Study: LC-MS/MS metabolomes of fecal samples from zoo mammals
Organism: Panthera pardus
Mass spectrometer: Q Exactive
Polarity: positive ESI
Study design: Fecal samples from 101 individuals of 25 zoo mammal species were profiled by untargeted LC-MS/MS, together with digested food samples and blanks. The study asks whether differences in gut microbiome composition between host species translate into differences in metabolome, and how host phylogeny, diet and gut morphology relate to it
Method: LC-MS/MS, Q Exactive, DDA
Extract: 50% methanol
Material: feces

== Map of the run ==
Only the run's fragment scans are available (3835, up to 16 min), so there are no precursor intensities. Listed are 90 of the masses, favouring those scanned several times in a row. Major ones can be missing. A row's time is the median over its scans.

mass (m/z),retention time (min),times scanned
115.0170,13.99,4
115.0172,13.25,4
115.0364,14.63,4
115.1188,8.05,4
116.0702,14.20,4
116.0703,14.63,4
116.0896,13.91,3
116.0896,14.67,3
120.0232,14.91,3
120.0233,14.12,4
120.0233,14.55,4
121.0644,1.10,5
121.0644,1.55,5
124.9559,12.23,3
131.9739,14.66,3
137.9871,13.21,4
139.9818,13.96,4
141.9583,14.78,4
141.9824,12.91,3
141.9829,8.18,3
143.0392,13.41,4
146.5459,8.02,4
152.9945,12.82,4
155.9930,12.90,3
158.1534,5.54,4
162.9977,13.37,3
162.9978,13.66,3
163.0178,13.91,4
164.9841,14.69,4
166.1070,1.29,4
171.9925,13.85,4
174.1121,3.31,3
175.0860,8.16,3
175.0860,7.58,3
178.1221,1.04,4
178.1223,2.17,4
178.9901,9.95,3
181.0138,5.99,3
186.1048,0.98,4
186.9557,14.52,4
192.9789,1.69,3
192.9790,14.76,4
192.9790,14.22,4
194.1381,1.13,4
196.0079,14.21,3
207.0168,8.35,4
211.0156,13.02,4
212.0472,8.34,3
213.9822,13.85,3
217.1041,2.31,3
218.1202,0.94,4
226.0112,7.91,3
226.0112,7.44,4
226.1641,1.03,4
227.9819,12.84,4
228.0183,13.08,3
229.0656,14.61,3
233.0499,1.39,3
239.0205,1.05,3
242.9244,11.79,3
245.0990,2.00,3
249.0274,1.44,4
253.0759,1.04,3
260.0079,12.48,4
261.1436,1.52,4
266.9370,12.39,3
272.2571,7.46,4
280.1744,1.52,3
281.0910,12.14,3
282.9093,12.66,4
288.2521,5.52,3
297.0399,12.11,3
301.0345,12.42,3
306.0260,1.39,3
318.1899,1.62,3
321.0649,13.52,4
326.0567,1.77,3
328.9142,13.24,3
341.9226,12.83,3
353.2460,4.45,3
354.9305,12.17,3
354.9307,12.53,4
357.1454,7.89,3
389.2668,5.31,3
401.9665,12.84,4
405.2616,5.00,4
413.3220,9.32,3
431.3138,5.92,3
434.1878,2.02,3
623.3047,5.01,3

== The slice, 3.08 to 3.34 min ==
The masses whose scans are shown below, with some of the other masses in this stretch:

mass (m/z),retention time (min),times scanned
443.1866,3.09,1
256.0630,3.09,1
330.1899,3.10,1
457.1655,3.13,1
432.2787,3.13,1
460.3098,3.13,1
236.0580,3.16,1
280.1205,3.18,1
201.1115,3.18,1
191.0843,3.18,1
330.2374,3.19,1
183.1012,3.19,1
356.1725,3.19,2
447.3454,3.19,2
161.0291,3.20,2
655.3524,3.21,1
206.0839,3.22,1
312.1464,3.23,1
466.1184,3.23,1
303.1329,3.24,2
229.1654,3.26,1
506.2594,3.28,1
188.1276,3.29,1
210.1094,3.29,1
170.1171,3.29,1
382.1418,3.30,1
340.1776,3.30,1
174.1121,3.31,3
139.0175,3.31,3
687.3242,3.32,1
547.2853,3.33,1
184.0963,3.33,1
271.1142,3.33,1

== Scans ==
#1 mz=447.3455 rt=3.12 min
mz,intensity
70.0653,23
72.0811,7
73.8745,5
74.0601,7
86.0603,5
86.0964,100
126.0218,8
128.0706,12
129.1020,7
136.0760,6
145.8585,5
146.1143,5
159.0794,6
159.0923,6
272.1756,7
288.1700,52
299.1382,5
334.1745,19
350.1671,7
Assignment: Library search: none. Formula: undetermined. Fragments with one fitting formula: 136.0760 C8H10NO+, 129.1020 C6H13N2O+, 128.0706 C6H10NO2+, 86.0964 C5H12N+, 86.0603 C4H8NO+, 74.0601 C3H8NO+, 72.0811 C4H10N+, 70.0653 C4H8N+. Often a marker: 86.0964 (leucine or isoleucine immonium), 70.0653 (proline immonium); isomers are possible.

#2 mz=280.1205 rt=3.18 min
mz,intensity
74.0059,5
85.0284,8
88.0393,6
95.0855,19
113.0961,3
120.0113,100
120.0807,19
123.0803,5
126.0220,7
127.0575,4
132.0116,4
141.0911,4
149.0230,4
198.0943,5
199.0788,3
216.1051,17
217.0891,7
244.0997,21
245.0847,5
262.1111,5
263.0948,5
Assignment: Ion C11H22NO5S+, likely [M+H]+ of C11H21NO5S; structure open. Likely class: Carboxylic acids and derivatives.
Peak assignments: 263.0948 = C11H19O5S+ (NH3 lost) | 262.1111 = C11H20NO4S+ (H2O lost) | 245.0847 = C11H17O4S+ (H2O + NH3 lost) | 244.0997 = C11H18NO3S+ (2 H2O lost) | 217.0891 = C10H17O3S+ (CH5NO2 lost) | 216.1051 = C10H18NO2S+ (CH2O2 + H2O lost) | 198.0943 = C10H16NOS+ | 149.0230 = C8H5O3+ | 127.0575 = C7H11S+ | 126.0220 = C2H8NO3S+ | 123.0803 = C8H11O+ | 120.0807 = C8H10N+ | 120.0113 = C3H6NO2S+ | 95.0855 = C7H11+ | 88.0393 = C3H6NO2+ | 85.0284 = C4H5O2+ | 74.0059 = C2H4NS+
Chance of each structure for C11H21NO5S [M+H]+: CCCCCC(O)C(SCC(N)C(=O)O)C(=O)O (in silico), p=15% | something else, p=85%

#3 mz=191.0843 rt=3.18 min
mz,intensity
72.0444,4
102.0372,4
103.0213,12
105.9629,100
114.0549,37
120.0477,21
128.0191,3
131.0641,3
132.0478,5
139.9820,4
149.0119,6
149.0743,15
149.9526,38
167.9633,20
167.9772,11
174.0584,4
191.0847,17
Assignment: Ion formula probably C7H15N2O2S+. The call may need more than this one scan. Some main peaks are unassigned, so the spectrum may be mixed.

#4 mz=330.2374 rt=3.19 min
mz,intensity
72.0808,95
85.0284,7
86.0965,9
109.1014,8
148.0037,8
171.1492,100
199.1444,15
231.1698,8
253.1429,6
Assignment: Ion C16H32N3O4+, likely [M+H]+ of C16H31N3O4; structure open.
Peak assignments: 231.1698 = C11H23N2O3+ (C5H9NO lost) | 199.1444 = C10H19N2O2+ | 171.1492 = C9H19N2O+ | 109.1014 = C8H13+ | 86.0965 = C5H12N+ | 85.0284 = C4H5O2+ | 72.0808 = C4H10N+
Chance of each structure for C16H31N3O4 [M+H]+: Val-Val-Leu, CC(C)CC(NC(=O)C(NC(=O)C(N)C(C)C)C(C)C)C(=O)O, p=29% | Val-Val-Ile, CCC(C)C(NC(=O)C(NC(=O)C(N)C(C)C)C(C)C)C(=O)O, p=18% | something else, p=53%

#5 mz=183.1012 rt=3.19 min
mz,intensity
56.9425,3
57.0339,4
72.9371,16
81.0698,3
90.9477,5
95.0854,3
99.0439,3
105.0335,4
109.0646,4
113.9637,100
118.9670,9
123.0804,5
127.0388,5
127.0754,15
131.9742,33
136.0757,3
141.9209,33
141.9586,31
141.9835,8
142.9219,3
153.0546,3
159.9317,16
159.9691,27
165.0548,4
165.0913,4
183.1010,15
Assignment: Reads as inorganic or metal-containing ion.

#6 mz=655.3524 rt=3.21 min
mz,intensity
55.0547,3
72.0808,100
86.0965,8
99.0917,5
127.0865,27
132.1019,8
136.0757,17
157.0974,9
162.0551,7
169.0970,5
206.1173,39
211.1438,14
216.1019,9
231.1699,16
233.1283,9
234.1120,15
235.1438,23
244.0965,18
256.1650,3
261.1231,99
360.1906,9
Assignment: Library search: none. Candidate ion formulas, none certain: C31H51N4O11+, score 0.09. Fragments with one fitting formula: 157.0974 C7H13N2O2+, 136.0757 C8H10NO+, 132.1019 C6H14NO2+, 127.0865 C6H11N2O+, 86.0965 C5H12N+, 72.0808 C4H10N+. Often a marker: 136.0757 (tyrosine immonium); isomers are possible.

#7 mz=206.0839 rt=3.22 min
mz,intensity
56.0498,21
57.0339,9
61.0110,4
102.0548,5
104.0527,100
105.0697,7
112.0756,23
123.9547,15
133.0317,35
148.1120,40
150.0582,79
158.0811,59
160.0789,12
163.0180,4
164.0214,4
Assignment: Level 2: C8H15NO3S | [M+H]+ | CCC(=O)NC(CCSC)C(=O)O A positional isomer or stereoisomer could give the same spectrum.
Peak assignments: 160.0789 = C7H14NOS+ (CH2O2 lost) | 158.0811 = C7H12NO3+ (CH4S lost) | 150.0582 = C5H12NO2S+ (C3H4O lost) | 133.0317 = C5H9O2S+ (C3H7NO lost) | 112.0756 = C6H10NO+ (C2H6O2S lost) | 104.0527 = C4H10NS+ | 102.0548 = C4H8NO2+ | 61.0110 = C2H5S+ | 57.0339 = C3H5O+ | 56.0498 = C3H6N+

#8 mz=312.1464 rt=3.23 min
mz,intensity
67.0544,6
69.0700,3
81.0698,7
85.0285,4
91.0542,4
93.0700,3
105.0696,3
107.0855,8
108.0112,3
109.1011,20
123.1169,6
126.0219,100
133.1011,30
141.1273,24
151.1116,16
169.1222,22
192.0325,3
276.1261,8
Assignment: Ion C12H26NO6S+, likely [M+H]+ of C12H25NO6S; structure open. Likely class: Fatty Acyls.
Peak assignments: 276.1261 = C12H22NO4S+ (2 H2O lost) | 169.1222 = C10H17O2+ | 151.1116 = C10H15O+ | 141.1273 = C9H17O+ | 133.1011 = C10H13+ | 126.0219 = C2H8NO3S+ | 123.1169 = C9H15+ | 109.1011 = C8H13+ | 107.0855 = C8H11+ | 85.0285 = C4H5O2+ | 81.0698 = C6H9+ | 67.0544 = C5H7+

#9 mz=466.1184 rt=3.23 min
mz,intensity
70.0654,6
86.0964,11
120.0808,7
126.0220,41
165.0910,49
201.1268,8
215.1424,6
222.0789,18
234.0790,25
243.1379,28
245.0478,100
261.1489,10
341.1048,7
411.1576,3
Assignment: Ion C18H28NO9S2+, likely [M+H]+ of C18H27NO9S2; structure open.
Peak assignments: 341.1048 = C16H21O6S+ | 261.1489 = C16H21O3+ | 245.0478 = C10H13O5S+ | 243.1379 = C16H19O2+ | 234.0790 = C9H16NO4S+ | 222.0789 = C8H16NO4S+ | 215.1424 = C15H19O+ | 201.1268 = C14H17O+ | 165.0910 = C10H13O2+ | 126.0220 = C2H8NO3S+ | 120.0808 = C8H10N+ | 86.0964 = C5H12N+ | 70.0654 = C4H8N+
Chance of each structure for C18H27NO9S2 [M+H]+: Cc1c(C)c2c(c(C)c1OS(=O)(=O)O)CCC(C)(CCC(=O)NCCS(=O)(=O)O)O2 (in silico), p=22% | something else, p=78%

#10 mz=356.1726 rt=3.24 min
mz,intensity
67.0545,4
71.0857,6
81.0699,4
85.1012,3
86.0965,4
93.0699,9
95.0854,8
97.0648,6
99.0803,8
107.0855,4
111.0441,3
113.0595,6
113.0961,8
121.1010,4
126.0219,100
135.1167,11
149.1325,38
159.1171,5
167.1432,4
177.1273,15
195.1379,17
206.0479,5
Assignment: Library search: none. Candidate ion formulas, none certain: C14H30NO7S+, score 0.47. Fragments with one fitting formula: 159.1171 C12H15+, 149.1325 C11H17+, 135.1167 C10H15+, 113.0961 C7H13O+, 113.0595 C6H9O2+, 99.0803 C6H11O+, 97.0648 C6H9O+, 95.0854 C7H11+, 93.0699 C7H9+, 71.0857 C5H11+.

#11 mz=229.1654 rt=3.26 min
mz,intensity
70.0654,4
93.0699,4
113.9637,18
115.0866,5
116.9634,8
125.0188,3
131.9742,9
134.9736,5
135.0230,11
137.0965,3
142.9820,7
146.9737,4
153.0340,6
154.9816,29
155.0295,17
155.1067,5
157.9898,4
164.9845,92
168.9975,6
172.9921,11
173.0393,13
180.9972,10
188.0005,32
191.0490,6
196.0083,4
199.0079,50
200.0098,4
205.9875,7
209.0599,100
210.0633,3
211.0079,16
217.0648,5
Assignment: Ion formula probably C10H21N4O2+. The call may need more than this one scan. Some main peaks are unassigned, so the spectrum may be mixed.

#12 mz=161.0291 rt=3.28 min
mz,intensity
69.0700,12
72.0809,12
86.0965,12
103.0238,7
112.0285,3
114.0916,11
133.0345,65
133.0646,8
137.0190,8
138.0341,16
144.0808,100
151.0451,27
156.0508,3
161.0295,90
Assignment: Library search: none. Formula: undetermined. Mass differences fit CO to 133.0345.

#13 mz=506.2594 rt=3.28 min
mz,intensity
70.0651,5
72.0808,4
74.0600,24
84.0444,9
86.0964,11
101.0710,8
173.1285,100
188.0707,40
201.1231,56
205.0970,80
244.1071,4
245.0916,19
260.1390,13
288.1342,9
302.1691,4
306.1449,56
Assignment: Ion C24H36N5O7+, likely [M+H]+ of C24H35N5O7; structure open.
Peak assignments: 306.1449 = C15H20N3O4+ | 288.1342 = C15H18N3O3+ | 260.1390 = C14H18N3O2+ | 245.0916 = C13H13N2O3+ | 205.0970 = C11H13N2O2+ | 201.1231 = C9H17N2O3+ | 188.0707 = C11H10NO2+ | 173.1285 = C8H17N2O2+ | 101.0710 = C4H9N2O+ | 86.0964 = C5H12N+ | 84.0444 = C4H6NO+ | 74.0600 = C3H8NO+ | 70.0651 = C4H8N+
Chance of each structure for C24H35N5O7 [M+H]+: CC(C)C(NC(=O)C(N)C(C)O)C(=O)NC(C(=O)NC(Cc1c[nH]c2ccccc12)C(=O)O)C(C)O (in silico), p=19% | something else, p=81%

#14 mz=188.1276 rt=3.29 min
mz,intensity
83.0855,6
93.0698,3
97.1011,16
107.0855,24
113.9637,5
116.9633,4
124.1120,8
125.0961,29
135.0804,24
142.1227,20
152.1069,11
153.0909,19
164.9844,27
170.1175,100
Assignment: Tentatively 9-amino-9-oxononanoic acid, NC(=O)CCCCCCCC(=O)O (C9H17NO3, [M+H]+). Likely class: Fatty Acyls.
Peak assignments: 170.1175 = C9H16NO2+ (H2O lost) | 153.0909 = C9H13O2+ (H2O + NH3 lost) | 152.1069 = C9H14NO+ (2 H2O lost) | 142.1227 = C8H16NO+ (CH2O2 lost) | 135.0804 = C9H11O+ (2 H2O + NH3 lost) | 125.0961 = C8H13O+ (CH5NO2 lost) | 124.1120 = C8H14N+ (CH2O2 + H2O lost) | 107.0855 = C8H11+ | 97.1011 = C7H13+ (C2H5NO3 lost) | 83.0855 = C6H11+
Chance of each structure for C9H17NO3 [M+H]+: 9-amino-9-oxononanoic acid, NC(=O)CCCCCCCC(=O)O, p=52% | 8-amino-7-oxononanoic acid, CC(N)C(=O)CCCCCC(=O)O, p=7% | 8-amino-2-methyl-8-oxooctanoic acid, CC(CCCCCC(N)=O)C(=O)O, p=5% | something else, p=36%

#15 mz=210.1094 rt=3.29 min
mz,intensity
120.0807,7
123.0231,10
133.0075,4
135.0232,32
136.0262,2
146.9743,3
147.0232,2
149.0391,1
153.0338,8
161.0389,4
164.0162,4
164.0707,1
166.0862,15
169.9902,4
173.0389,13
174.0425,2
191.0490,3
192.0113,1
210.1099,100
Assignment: Appears at about the same time as scan 14, and together they fit one molecule, C9H17NO3, as [M+H]+ there and [M+Na]+ here. That would make the ion C9H17NNaO3+.

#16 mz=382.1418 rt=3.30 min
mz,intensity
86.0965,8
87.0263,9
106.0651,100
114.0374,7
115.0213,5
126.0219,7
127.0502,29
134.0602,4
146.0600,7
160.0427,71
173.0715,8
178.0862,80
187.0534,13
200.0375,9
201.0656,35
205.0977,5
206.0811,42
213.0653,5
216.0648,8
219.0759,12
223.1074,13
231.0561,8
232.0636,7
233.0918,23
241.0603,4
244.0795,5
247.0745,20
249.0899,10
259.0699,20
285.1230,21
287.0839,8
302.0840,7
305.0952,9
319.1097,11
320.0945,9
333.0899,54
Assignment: Ion C17H24N3O5S+, likely [M+H]+ of C17H23N3O5S; structure open. Likely class: Carboxylic acids and derivatives.
Peak assignments: 333.0899 = C16H17N2O4S+ | 320.0945 = C16H18NO4S+ (CH6N2O lost) | 319.1097 = C16H19N2O3S+ (CH5NO2 lost) | 305.0952 = C15H17N2O3S+ (C2H7NO2 lost) | 302.0840 = C16H16NO3S+ | 287.0839 = C15H15N2O2S+ | 285.1230 = C16H17N2O3+ | 249.0899 = C9H17N2O4S+ | 247.0745 = C9H15N2O4S+ | 244.0795 = C14H14NOS+ | 233.0918 = C12H13N2O3+ | 232.0636 = C9H14NO4S+ | 223.1074 = C11H15N2O3+ | 219.0759 = C11H11N2O3+ | 213.0653 = C12H9N2O2+ | 206.0811 = C11H12NO3+ | 205.0977 = C11H13N2O2+ | 201.0656 = C11H9N2O2+ | 200.0375 = C8H10NO3S+ | 178.0862 = C10H12NO2+ | 173.0715 = C10H9N2O+ | 160.0427 = C6H10NO2S+ | 146.0600 = C9H8NO+ | 134.0602 = C8H8NO+ | 127.0502 = C5H7N2O2+ | 126.0219 = C2H8NO3S+ | 115.0213 = C5H7OS+ | 114.0374 = C5H8NS+ | 106.0651 = C7H8N+ | 87.0263 = C4H7S+ | 86.0965 = C5H12N+
Chance of each structure for C17H23N3O5S [M+H]+: COC(=O)C(NC(=O)C(N)c1ccccc1)C1NC(C(=O)O)C(C)(C)S1 (in silico), p=14% | something else, p=86%

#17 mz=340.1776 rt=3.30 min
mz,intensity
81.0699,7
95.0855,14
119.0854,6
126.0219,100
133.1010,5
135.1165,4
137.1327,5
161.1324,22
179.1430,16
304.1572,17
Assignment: Ion C14H30NO6S+, likely [M+H]+ of C14H29NO6S; structure open. Likely class: Fatty Acyls.
Peak assignments: 304.1572 = C14H26NO4S+ (2 H2O lost) | 179.1430 = C12H19O+ | 161.1324 = C12H17+ | 137.1327 = C10H17+ | 135.1165 = C10H15+ | 133.1010 = C10H13+ | 126.0219 = C2H8NO3S+ | 119.0854 = C9H11+ | 95.0855 = C7H11+ | 81.0699 = C6H9+

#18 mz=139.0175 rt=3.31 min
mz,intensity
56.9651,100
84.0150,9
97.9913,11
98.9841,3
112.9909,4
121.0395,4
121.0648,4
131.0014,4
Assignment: Probably not a sample metabolite as such: calcium adduct ion, CaC4H7N2O+.

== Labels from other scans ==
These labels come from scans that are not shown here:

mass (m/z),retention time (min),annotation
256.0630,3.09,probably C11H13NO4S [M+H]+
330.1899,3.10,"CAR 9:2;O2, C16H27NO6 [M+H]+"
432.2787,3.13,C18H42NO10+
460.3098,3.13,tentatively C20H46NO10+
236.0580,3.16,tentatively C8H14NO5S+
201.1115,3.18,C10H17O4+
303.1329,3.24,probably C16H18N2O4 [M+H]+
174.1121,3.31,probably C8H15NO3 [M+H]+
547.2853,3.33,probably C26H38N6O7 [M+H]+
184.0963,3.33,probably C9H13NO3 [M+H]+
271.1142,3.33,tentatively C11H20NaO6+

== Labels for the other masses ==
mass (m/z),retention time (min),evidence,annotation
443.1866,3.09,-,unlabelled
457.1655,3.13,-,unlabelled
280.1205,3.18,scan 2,probably C11H21NO5S [M+H]+
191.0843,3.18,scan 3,tentatively C7H15N2O2S+ (the spectrum may be mixed)
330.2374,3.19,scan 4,probably C16H31N3O4 [M+H]+
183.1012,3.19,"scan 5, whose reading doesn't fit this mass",unlabelled
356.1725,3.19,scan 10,unlabelled
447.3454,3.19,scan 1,unlabelled
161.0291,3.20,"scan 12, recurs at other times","unlabelled (perhaps background, or a peak's tail)"
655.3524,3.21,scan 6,unlabelled
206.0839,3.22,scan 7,"putatively CCC(=O)NC(CCSC)C(=O)O, C8H15NO3S [M+H]+"
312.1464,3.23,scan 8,probably C12H25NO6S [M+H]+
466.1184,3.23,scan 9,probably C18H27NO9S2 [M+H]+
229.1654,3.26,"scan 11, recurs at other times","tentatively C10H21N4O2+ (the spectrum may be mixed) (perhaps background, or a peak's tail)"
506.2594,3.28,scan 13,probably C24H35N5O7 [M+H]+
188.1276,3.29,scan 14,"tentatively 9-amino-9-oxononanoic acid, C9H17NO3 [M+H]+"
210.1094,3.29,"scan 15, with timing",probably [M+Na]+ of the molecule that gives 188.1276 (tentatively 9-amino-9-oxononanoic acid)
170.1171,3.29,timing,probably [M+H-H2O]+ of the molecule that gives 188.1276 (tentatively 9-amino-9-oxononanoic acid)
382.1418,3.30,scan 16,probably C17H23N3O5S [M+H]+
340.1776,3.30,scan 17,probably C14H29NO6S [M+H]+
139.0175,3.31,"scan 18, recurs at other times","probably a calcium adduct ion (perhaps background, or a peak's tail)"
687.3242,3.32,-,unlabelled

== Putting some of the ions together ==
- At 3.29 min, 3 masses probably come from one molecule, tentatively 9-amino-9-oxononanoic acid (C9H17NO3): 188.1276 [M+H]+, 210.1094 [M+Na]+ and 170.1171 [M+H-H2O]+.